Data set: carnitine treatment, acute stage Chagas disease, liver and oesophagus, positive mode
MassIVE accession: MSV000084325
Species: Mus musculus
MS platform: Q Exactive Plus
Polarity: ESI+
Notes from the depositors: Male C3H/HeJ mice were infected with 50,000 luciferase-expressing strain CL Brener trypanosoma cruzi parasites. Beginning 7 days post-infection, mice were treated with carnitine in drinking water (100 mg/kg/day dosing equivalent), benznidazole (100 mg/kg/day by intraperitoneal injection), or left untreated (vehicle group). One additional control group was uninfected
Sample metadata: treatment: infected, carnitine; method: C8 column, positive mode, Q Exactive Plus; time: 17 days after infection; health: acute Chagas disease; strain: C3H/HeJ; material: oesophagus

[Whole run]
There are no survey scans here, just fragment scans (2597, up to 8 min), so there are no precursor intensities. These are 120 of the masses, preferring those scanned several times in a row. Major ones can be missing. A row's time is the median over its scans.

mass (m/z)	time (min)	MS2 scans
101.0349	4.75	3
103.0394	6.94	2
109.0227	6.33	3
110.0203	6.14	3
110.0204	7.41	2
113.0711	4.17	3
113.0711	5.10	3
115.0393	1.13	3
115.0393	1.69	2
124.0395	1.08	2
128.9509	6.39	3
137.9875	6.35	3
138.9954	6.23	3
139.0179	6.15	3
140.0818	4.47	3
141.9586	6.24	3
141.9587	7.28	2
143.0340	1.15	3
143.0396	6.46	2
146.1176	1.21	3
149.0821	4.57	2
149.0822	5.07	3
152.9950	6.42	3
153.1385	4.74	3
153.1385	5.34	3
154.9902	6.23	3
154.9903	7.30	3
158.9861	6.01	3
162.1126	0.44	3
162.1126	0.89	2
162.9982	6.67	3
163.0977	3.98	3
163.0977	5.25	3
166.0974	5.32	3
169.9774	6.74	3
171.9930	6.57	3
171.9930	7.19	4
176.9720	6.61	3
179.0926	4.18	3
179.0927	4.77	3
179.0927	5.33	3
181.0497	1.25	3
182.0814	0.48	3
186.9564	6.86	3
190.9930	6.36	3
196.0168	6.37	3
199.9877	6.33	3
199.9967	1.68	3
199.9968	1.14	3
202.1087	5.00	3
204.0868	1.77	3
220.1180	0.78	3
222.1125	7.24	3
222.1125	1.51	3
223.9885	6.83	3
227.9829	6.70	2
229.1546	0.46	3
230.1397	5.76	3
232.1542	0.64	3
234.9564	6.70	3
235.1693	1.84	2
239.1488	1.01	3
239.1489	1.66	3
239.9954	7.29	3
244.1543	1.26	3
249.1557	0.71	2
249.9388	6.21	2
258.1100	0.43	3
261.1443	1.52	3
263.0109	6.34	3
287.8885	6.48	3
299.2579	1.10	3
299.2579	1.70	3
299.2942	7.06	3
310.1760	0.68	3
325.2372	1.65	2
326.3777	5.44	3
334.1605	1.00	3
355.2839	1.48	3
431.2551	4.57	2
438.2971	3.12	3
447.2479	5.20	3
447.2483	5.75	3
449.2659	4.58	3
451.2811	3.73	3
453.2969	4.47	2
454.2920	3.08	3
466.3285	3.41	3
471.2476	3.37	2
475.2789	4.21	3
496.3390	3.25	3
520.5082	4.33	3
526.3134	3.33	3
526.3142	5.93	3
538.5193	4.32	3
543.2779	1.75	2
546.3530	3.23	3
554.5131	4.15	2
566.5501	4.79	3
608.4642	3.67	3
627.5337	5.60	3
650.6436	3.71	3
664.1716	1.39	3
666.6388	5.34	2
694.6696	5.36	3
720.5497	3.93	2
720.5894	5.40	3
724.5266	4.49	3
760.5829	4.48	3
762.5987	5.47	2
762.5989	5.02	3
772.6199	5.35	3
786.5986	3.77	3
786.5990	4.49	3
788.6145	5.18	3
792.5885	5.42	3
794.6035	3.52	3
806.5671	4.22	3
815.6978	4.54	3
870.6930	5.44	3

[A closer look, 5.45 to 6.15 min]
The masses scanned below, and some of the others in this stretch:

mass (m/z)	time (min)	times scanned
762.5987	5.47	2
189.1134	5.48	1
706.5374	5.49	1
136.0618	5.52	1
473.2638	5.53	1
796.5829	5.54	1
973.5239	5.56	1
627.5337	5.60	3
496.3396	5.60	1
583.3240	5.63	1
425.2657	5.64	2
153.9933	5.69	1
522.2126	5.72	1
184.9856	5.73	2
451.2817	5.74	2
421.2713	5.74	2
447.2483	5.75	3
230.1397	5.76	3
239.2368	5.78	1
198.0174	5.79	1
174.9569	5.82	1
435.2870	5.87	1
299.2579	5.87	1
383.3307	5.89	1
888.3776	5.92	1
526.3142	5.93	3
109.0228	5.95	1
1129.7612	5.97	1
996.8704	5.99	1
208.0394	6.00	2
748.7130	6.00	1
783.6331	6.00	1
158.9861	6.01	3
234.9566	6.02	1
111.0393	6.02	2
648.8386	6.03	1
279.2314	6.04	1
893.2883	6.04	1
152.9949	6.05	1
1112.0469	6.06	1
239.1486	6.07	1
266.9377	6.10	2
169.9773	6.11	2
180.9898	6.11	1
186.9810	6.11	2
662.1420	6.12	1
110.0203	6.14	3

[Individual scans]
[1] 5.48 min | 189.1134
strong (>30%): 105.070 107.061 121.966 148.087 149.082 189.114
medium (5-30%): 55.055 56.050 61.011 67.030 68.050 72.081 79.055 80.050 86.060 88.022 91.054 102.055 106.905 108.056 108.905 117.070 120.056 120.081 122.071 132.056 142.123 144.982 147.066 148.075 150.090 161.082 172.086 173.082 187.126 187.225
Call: Ion formula probably C10H13N4+. (p = 0.56).
Peaks: m/z 189.114 C10H13N4+ precursor; m/z 173.082 C9H9N4+ (loss of CH4); m/z 161.082 C8H9N4+ (loss of C2H4); m/z 149.082 C7H9N4+ (loss of C3H4); m/z 148.087 C8H10N3+ (loss of C2H3N); m/z 148.075 C7H8N4+•; m/z 147.066 C7H7N4+ (loss of C3H6); m/z 132.056 C7H6N3+ (loss of C3H7N); m/z 122.071 C6H8N3+ (loss of C4H5N); m/z 120.081 C8H10N+ (loss of C2H3N3); m/z 120.056 C6H6N3+ (loss of C4H7N); m/z 108.056 C5H6N3+ (loss of C5H7N); m/z 107.061 C6H7N2+ (loss of C4H6N2); m/z 105.070 C8H9+ (loss of C2H4N4); m/z 91.054 C7H7+ (loss of C3H6N4); m/z 80.050 C5H6N+ (loss of C5H7N3); m/z 79.055 C6H7+ (loss of C4H6N4); m/z 72.081 C4H10N+ (loss of C6H3N3); m/z 68.050 C4H6N+ (loss of C6H7N3); m/z 67.030 C3H3N2+ (loss of C7H10N2); m/z 56.050 C3H6N+ (loss of C7H7N3); m/z 55.055 C4H7+ (loss of C6H6N4)

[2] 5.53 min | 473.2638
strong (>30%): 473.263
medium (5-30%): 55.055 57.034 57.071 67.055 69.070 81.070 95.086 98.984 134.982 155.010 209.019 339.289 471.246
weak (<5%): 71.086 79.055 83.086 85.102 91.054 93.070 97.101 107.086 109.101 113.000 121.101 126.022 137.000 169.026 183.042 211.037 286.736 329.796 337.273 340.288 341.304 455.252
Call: Ion formula probably C22H43NaO7P+. This spectrum alone may not be enough to confirm it. (p = 0.66).
Chance of each structure for C22H43O7P [M+Na]+: CCCCCCCCC=CCCCCCCCC(=O)OCC(O)COP(=O)(O)OC (25%); CCCCCCCCC=CCCCCCCCC(=O)OC(CO)COP(=O)(O)OC (18%); other (57%)
Peaks: m/z 473.263 C22H43NaO7P+ precursor; m/z 455.252 C22H41NaO6P+ (loss of H2O); m/z 209.019 C4H11NaO6P+; m/z 134.982 CH5NaO4P+; m/z 121.101 C9H13+; m/z 109.101 C8H13+; m/z 107.086 C8H11+; m/z 97.101 C7H13+; m/z 95.086 C7H11+; m/z 93.070 C7H9+; m/z 91.054 C7H7+; m/z 85.102 C6H13+; m/z 83.086 C6H11+; m/z 81.070 C6H9+; m/z 79.055 C6H7+; m/z 71.086 C5H11+; m/z 69.070 C5H9+; m/z 67.055 C5H7+; m/z 57.071 C4H9+; m/z 57.034 C3H5O+; m/z 55.055 C4H7+

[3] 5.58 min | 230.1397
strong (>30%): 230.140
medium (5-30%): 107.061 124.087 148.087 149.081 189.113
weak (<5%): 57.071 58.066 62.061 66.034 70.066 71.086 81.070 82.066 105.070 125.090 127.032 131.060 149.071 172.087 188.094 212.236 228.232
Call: Composition C12H16N5+; not identified further. (p = 1.00).
Peaks: m/z 230.140 C12H16N5+ precursor; m/z 189.113 C10H13N4+ (loss of C2H3N); m/z 188.094 C9H10N5+ (loss of C3H6); m/z 172.087 C10H10N3+ (loss of C2H6N2); m/z 148.087 C8H10N3+ (loss of C4H6N2); m/z 131.060 C8H7N2+ (loss of C4H9N3); m/z 124.087 C6H10N3+ (loss of C6H6N2); m/z 107.061 C6H7N2+ (loss of C6H9N3); m/z 105.070 C8H9+ (loss of C4H7N5); m/z 82.066 C5H8N+ (loss of C7H8N4); m/z 81.070 C6H9+ (loss of C6H7N5); m/z 71.086 C5H11+ (loss of C7H5N5); m/z 70.066 C4H8N+ (loss of C8H8N4); m/z 66.034 C4H4N+ (loss of C8H12N4); m/z 58.066 C3H8N+ (loss of C9H8N4); m/z 57.071 C4H9+ (loss of C8H7N5)

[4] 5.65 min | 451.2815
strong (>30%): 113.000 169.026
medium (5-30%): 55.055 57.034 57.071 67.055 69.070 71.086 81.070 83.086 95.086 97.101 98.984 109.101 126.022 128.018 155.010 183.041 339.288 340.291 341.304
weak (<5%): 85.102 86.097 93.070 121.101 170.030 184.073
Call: Tentatively CCCCCCCCC=CCCCCCCCC(=O)OCC(O)COP(=O)(O)OC or a related isomer (C22H43O7P, [M+H]+). (p = 0.52). Likely class: Glycerophospholipids.
Chance of each structure for C22H43O7P [M+H]+: CCCCCCCCC=CCCCCCCCC(=O)OCC(O)COP(=O)(O)OC (30%); CCCCCCCCC=CCCCCCCCC(=O)OC(CO)COP(=O)(O)OC (7%); other (63%)
Peaks: m/z 341.304 C21H41O3+ (loss of CH3O4P); m/z 183.041 C5H12O5P+; m/z 169.026 C4H10O5P+; m/z 155.010 C3H8O5P+; m/z 121.101 C9H13+; m/z 113.000 CH6O4P+; m/z 109.101 C8H13+; m/z 98.984 H4O4P+; m/z 97.101 C7H13+; m/z 95.086 C7H11+; m/z 85.102 C6H13+; m/z 83.086 C6H11+; m/z 81.070 C6H9+; m/z 71.086 C5H11+; m/z 69.070 C5H9+; m/z 67.055 C5H7+; m/z 57.071 C4H9+; m/z 57.034 C3H5O+; m/z 55.055 C4H7+

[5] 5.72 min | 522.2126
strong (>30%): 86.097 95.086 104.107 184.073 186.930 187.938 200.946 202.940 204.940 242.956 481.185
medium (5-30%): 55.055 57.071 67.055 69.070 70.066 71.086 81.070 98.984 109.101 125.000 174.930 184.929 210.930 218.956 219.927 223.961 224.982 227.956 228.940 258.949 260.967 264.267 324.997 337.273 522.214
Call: Low-mass fragments fit 109.101 C8H13+, 104.107 C5H14NO+, 95.086 C7H11+, 86.097 C5H12N+, 81.070 C6H9+, 71.086 C5H11+, 70.066 C4H8N+, 69.070 C5H9+, 67.055 C5H7+, 57.071 C4H9+, 55.055 C4H7+.

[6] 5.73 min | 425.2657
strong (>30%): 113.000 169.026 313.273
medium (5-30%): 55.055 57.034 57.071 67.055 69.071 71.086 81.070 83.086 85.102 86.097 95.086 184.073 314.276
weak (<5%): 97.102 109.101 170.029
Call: Tentatively CCCCCCCCCCCCCCCC(=O)OCC(O)COP(=O)(O)OC or a related isomer (C20H41O7P, [M+H]+). (p = 0.68). Likely class: Glycerophospholipids.
Peaks: m/z 313.273 C19H37O3+ (loss of CH5O4P); m/z 169.026 C4H10O5P+; m/z 113.000 CH6O4P+; m/z 109.101 C8H13+; m/z 95.086 C7H11+; m/z 85.102 C6H13+; m/z 83.086 C6H11+; m/z 81.070 C6H9+; m/z 71.086 C5H11+; m/z 69.071 C5H9+; m/z 67.055 C5H7+; m/z 57.071 C4H9+; m/z 57.034 C3H5O+; m/z 55.055 C4H7+

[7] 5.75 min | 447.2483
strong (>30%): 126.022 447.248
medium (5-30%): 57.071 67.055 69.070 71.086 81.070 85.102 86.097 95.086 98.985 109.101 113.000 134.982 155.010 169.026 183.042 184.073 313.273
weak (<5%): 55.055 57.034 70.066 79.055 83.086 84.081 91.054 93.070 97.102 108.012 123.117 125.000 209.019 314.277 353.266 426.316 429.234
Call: Low-mass fragments fit 109.101 C8H13+, 97.102 C7H13+, 95.086 C7H11+, 93.070 C7H9+, 86.097 C5H12N+, 85.102 C6H13+, 83.086 C6H11+, 81.070 C6H9+, 71.086 C5H11+, 69.070 C5H9+, 67.055 C5H7+, 57.071 C4H9+, 57.034 C3H5O+, 55.055 C4H7+.

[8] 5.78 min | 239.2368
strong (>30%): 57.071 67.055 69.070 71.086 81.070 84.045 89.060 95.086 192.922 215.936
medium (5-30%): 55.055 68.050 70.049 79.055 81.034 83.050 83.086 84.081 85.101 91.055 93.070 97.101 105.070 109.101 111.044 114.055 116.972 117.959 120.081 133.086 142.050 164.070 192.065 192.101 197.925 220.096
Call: Low-mass fragments fit 109.101 C8H13+, 97.101 C7H13+, 95.086 C7H11+, 85.101 C6H13+, 83.086 C6H11+, 83.050 C5H7O+, 81.070 C6H9+, 71.086 C5H11+, 69.070 C5H9+, 67.055 C5H7+, 57.071 C4H9+, 55.055 C4H7+.

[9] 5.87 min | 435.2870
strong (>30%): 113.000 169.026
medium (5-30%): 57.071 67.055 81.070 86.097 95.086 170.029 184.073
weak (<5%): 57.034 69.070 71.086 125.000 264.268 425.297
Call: Ion C22H44O6P+, likely [M+H]+ of C22H43O6P; structure open. (p = 0.95).
Chance of each structure for C22H43O6P [M+H]+: CCCCCCCCC=CCCCCCCC=COCC(O)COP(=O)(O)OC (in silico) (15%); other (85%)
Peaks: m/z 169.026 C4H10O5P+; m/z 113.000 CH6O4P+; m/z 95.086 C7H11+; m/z 81.070 C6H9+; m/z 67.055 C5H7+; m/z 57.071 C4H9+; m/z 57.034 C3H5O+

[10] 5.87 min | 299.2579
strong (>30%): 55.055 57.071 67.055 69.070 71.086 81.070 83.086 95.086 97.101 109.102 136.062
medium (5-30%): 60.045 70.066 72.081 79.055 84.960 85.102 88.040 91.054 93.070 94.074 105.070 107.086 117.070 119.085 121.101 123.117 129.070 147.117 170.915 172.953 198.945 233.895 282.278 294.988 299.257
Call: Low-mass fragments fit 123.117 C9H15+, 109.102 C8H13+, 97.101 C7H13+, 95.086 C7H11+, 93.070 C7H9+, 91.054 C7H7+, 88.040 C3H6NO2+, 85.102 C6H13+, 83.086 C6H11+, 81.070 C6H9+, 79.055 C6H7+, 72.081 C4H10N+, 71.086 C5H11+, 70.066 C4H8N+, 69.070 C5H9+, 67.055 C5H7+, 60.045 C2H6NO+, 57.071 C4H9+, 55.055 C4H7+.

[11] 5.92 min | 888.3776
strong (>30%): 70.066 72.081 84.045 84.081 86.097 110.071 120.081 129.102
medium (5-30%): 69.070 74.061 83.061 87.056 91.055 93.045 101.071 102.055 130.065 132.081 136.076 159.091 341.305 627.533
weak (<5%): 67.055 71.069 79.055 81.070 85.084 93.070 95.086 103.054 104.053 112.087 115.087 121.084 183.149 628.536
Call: Low-mass fragments fit 159.091 C10H11N2+, 132.081 C9H10N+, 130.065 C9H8N+, 120.081 C8H10N+, 110.071 C5H8N3+, 102.055 C4H8NO2+, 101.071 C4H9N2O+, 93.045 C5H5N2+, 91.055 C7H7+, 87.056 C3H7N2O+, 86.097 C5H12N+, 84.081 C5H10N+, 84.045 C4H6NO+, 83.061 C4H7N2+, 74.061 C3H8NO+, 72.081 C4H10N+, 70.066 C4H8N+, 69.070 C5H9+.

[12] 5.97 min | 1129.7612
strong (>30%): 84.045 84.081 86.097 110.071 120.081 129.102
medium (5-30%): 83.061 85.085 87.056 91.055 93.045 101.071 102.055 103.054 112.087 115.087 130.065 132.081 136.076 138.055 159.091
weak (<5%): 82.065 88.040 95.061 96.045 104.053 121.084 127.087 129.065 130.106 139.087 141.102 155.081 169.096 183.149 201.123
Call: Low-mass fragments fit 159.091 C10H11N2+, 132.081 C9H10N+, 130.065 C9H8N+, 120.081 C8H10N+, 115.087 C5H11N2O+, 112.087 C5H10N3+, 110.071 C5H8N3+, 103.054 C8H7+, 102.055 C4H8NO2+, 101.071 C4H9N2O+, 93.045 C5H5N2+, 91.055 C7H7+, 87.056 C3H7N2O+, 86.097 C5H12N+, 84.081 C5H10N+, 84.045 C4H6NO+, 83.061 C4H7N2+.

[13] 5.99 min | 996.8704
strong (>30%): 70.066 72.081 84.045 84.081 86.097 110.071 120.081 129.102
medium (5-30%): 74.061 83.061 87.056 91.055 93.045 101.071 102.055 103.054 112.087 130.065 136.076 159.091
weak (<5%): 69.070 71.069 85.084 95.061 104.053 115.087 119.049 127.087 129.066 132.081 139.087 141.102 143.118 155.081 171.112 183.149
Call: Low-mass fragments fit 159.091 C10H11N2+, 130.065 C9H8N+, 120.081 C8H10N+, 112.087 C5H10N3+, 110.071 C5H8N3+, 103.054 C8H7+, 102.055 C4H8NO2+, 101.071 C4H9N2O+, 93.045 C5H5N2+, 91.055 C7H7+, 87.056 C3H7N2O+, 86.097 C5H12N+, 84.081 C5H10N+, 84.045 C4H6NO+, 83.061 C4H7N2+, 74.061 C3H8NO+, 72.081 C4H10N+, 70.066 C4H8N+.

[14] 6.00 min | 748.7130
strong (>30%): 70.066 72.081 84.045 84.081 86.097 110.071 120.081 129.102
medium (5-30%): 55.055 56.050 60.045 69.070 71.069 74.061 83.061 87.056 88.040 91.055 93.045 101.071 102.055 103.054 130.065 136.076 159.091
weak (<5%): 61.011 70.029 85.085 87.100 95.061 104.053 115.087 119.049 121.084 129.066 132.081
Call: Low-mass fragments fit 159.091 C10H11N2+, 130.065 C9H8N+, 120.081 C8H10N+, 110.071 C5H8N3+, 103.054 C8H7+, 102.055 C4H8NO2+, 101.071 C4H9N2O+, 93.045 C5H5N2+, 91.055 C7H7+, 88.040 C3H6NO2+, 87.056 C3H7N2O+, 86.097 C5H12N+, 84.081 C5H10N+, 84.045 C4H6NO+, 83.061 C4H7N2+, 74.061 C3H8NO+, 72.081 C4H10N+, 70.066 C4H8N+, 69.070 C5H9+, 60.045 C2H6NO+, 56.050 C3H6N+, 55.055 C4H7+.

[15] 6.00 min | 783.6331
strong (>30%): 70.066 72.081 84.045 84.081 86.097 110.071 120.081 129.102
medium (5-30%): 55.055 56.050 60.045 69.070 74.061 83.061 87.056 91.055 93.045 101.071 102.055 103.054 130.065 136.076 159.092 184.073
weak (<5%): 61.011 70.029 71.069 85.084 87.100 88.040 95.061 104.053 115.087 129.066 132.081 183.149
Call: Low-mass fragments fit 159.092 C10H11N2+, 130.065 C9H8N+, 120.081 C8H10N+, 110.071 C5H8N3+, 103.054 C8H7+, 102.055 C4H8NO2+, 101.071 C4H9N2O+, 93.045 C5H5N2+, 91.055 C7H7+, 87.056 C3H7N2O+, 86.097 C5H12N+, 84.081 C5H10N+, 84.045 C4H6NO+, 83.061 C4H7N2+, 74.061 C3H8NO+, 72.081 C4H10N+, 70.066 C4H8N+, 69.070 C5H9+, 60.045 C2H6NO+, 56.050 C3H6N+, 55.055 C4H7+.

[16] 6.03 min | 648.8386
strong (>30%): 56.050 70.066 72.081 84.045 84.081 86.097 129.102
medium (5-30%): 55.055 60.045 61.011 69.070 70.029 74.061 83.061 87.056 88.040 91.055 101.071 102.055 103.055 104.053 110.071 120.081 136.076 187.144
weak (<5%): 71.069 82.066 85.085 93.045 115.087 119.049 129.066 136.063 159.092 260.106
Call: Low-mass fragments fit 120.081 C8H10N+, 110.071 C5H8N3+, 103.055 C8H7+, 102.055 C4H8NO2+, 101.071 C4H9N2O+, 91.055 C7H7+, 88.040 C3H6NO2+, 87.056 C3H7N2O+, 86.097 C5H12N+, 84.081 C5H10N+, 84.045 C4H6NO+, 83.061 C4H7N2+, 74.061 C3H8NO+, 72.081 C4H10N+, 70.066 C4H8N+, 70.029 C3H4NO+, 69.070 C5H9+, 60.045 C2H6NO+, 56.050 C3H6N+, 55.055 C4H7+.

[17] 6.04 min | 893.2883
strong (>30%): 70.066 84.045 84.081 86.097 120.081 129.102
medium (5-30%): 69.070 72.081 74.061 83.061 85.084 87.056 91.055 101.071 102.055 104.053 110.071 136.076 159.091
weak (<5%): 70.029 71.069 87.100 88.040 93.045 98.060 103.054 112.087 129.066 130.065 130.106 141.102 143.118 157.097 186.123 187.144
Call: Low-mass fragments fit 159.091 C10H11N2+, 120.081 C8H10N+, 110.071 C5H8N3+, 102.055 C4H8NO2+, 101.071 C4H9N2O+, 91.055 C7H7+, 87.056 C3H7N2O+, 86.097 C5H12N+, 84.081 C5H10N+, 84.045 C4H6NO+, 83.061 C4H7N2+, 74.061 C3H8NO+, 72.081 C4H10N+, 70.066 C4H8N+, 69.070 C5H9+.

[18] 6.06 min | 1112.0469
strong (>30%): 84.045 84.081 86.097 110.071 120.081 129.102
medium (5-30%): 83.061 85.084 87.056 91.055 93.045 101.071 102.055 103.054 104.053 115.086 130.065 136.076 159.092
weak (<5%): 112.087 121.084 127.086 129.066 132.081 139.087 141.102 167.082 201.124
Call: Low-mass fragments fit 159.092 C10H11N2+, 130.065 C9H8N+, 120.081 C8H10N+, 115.086 C5H11N2O+, 110.071 C5H8N3+, 103.054 C8H7+, 102.055 C4H8NO2+, 101.071 C4H9N2O+, 93.045 C5H5N2+, 91.055 C7H7+, 87.056 C3H7N2O+, 86.097 C5H12N+, 84.081 C5H10N+, 84.045 C4H6NO+, 83.061 C4H7N2+.

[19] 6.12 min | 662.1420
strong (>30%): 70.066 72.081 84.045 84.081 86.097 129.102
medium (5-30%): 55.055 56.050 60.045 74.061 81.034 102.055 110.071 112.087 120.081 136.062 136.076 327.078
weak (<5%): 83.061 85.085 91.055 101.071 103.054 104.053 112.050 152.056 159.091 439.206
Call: Low-mass fragments fit 120.081 C8H10N+, 112.087 C5H10N3+, 110.071 C5H8N3+, 102.055 C4H8NO2+, 86.097 C5H12N+, 84.081 C5H10N+, 84.045 C4H6NO+, 81.034 C5H5O+, 74.061 C3H8NO+, 72.081 C4H10N+, 70.066 C4H8N+, 60.045 C2H6NO+, 56.050 C3H6N+, 55.055 C4H7+.

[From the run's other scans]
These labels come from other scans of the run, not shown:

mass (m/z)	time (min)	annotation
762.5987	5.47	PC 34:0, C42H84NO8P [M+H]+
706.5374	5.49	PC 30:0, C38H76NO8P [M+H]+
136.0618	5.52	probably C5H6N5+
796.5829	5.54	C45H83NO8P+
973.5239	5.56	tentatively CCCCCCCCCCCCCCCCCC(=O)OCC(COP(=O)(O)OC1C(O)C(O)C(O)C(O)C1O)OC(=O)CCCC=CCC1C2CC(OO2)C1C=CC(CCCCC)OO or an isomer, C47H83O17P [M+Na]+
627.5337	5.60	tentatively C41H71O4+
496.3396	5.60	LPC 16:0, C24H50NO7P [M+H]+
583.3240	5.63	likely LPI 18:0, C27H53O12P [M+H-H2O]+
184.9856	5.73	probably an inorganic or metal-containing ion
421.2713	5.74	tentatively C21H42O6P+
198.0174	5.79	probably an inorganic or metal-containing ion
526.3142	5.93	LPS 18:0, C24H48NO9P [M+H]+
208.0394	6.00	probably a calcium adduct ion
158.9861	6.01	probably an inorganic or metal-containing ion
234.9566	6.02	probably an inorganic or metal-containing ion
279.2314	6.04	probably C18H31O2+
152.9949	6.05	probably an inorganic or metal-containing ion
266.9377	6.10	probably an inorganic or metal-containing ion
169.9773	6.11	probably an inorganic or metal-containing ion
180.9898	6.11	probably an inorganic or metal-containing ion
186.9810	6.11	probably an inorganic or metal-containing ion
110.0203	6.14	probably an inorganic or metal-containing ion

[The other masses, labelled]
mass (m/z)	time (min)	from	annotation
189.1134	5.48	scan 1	tentatively C10H13N4+
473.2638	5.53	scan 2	tentatively C22H43NaO7P+
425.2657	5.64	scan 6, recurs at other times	tentatively CCCCCCCCCCCCCCCC(=O)OCC(O)COP(=O)(O)OC or an isomer, C20H41O7P [M+H]+ (perhaps background, or a peak's tail)
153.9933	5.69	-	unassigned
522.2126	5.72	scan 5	unassigned
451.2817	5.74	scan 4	tentatively CCCCCCCCC=CCCCCCCCC(=O)OCC(O)COP(=O)(O)OC or an isomer, C22H43O7P [M+H]+
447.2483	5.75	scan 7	unassigned
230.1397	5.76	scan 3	C12H16N5+
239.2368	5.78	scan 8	unassigned
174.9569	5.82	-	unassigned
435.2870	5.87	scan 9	probably C22H43O6P [M+H]+
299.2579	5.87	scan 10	unassigned
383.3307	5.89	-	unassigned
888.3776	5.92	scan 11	unassigned
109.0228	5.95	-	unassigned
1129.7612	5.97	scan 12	unassigned
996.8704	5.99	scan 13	unassigned
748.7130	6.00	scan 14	unassigned
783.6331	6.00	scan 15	unassigned
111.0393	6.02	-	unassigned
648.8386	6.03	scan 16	unassigned
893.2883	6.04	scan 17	unassigned
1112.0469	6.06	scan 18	unassigned
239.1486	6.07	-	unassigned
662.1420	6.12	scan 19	unassigned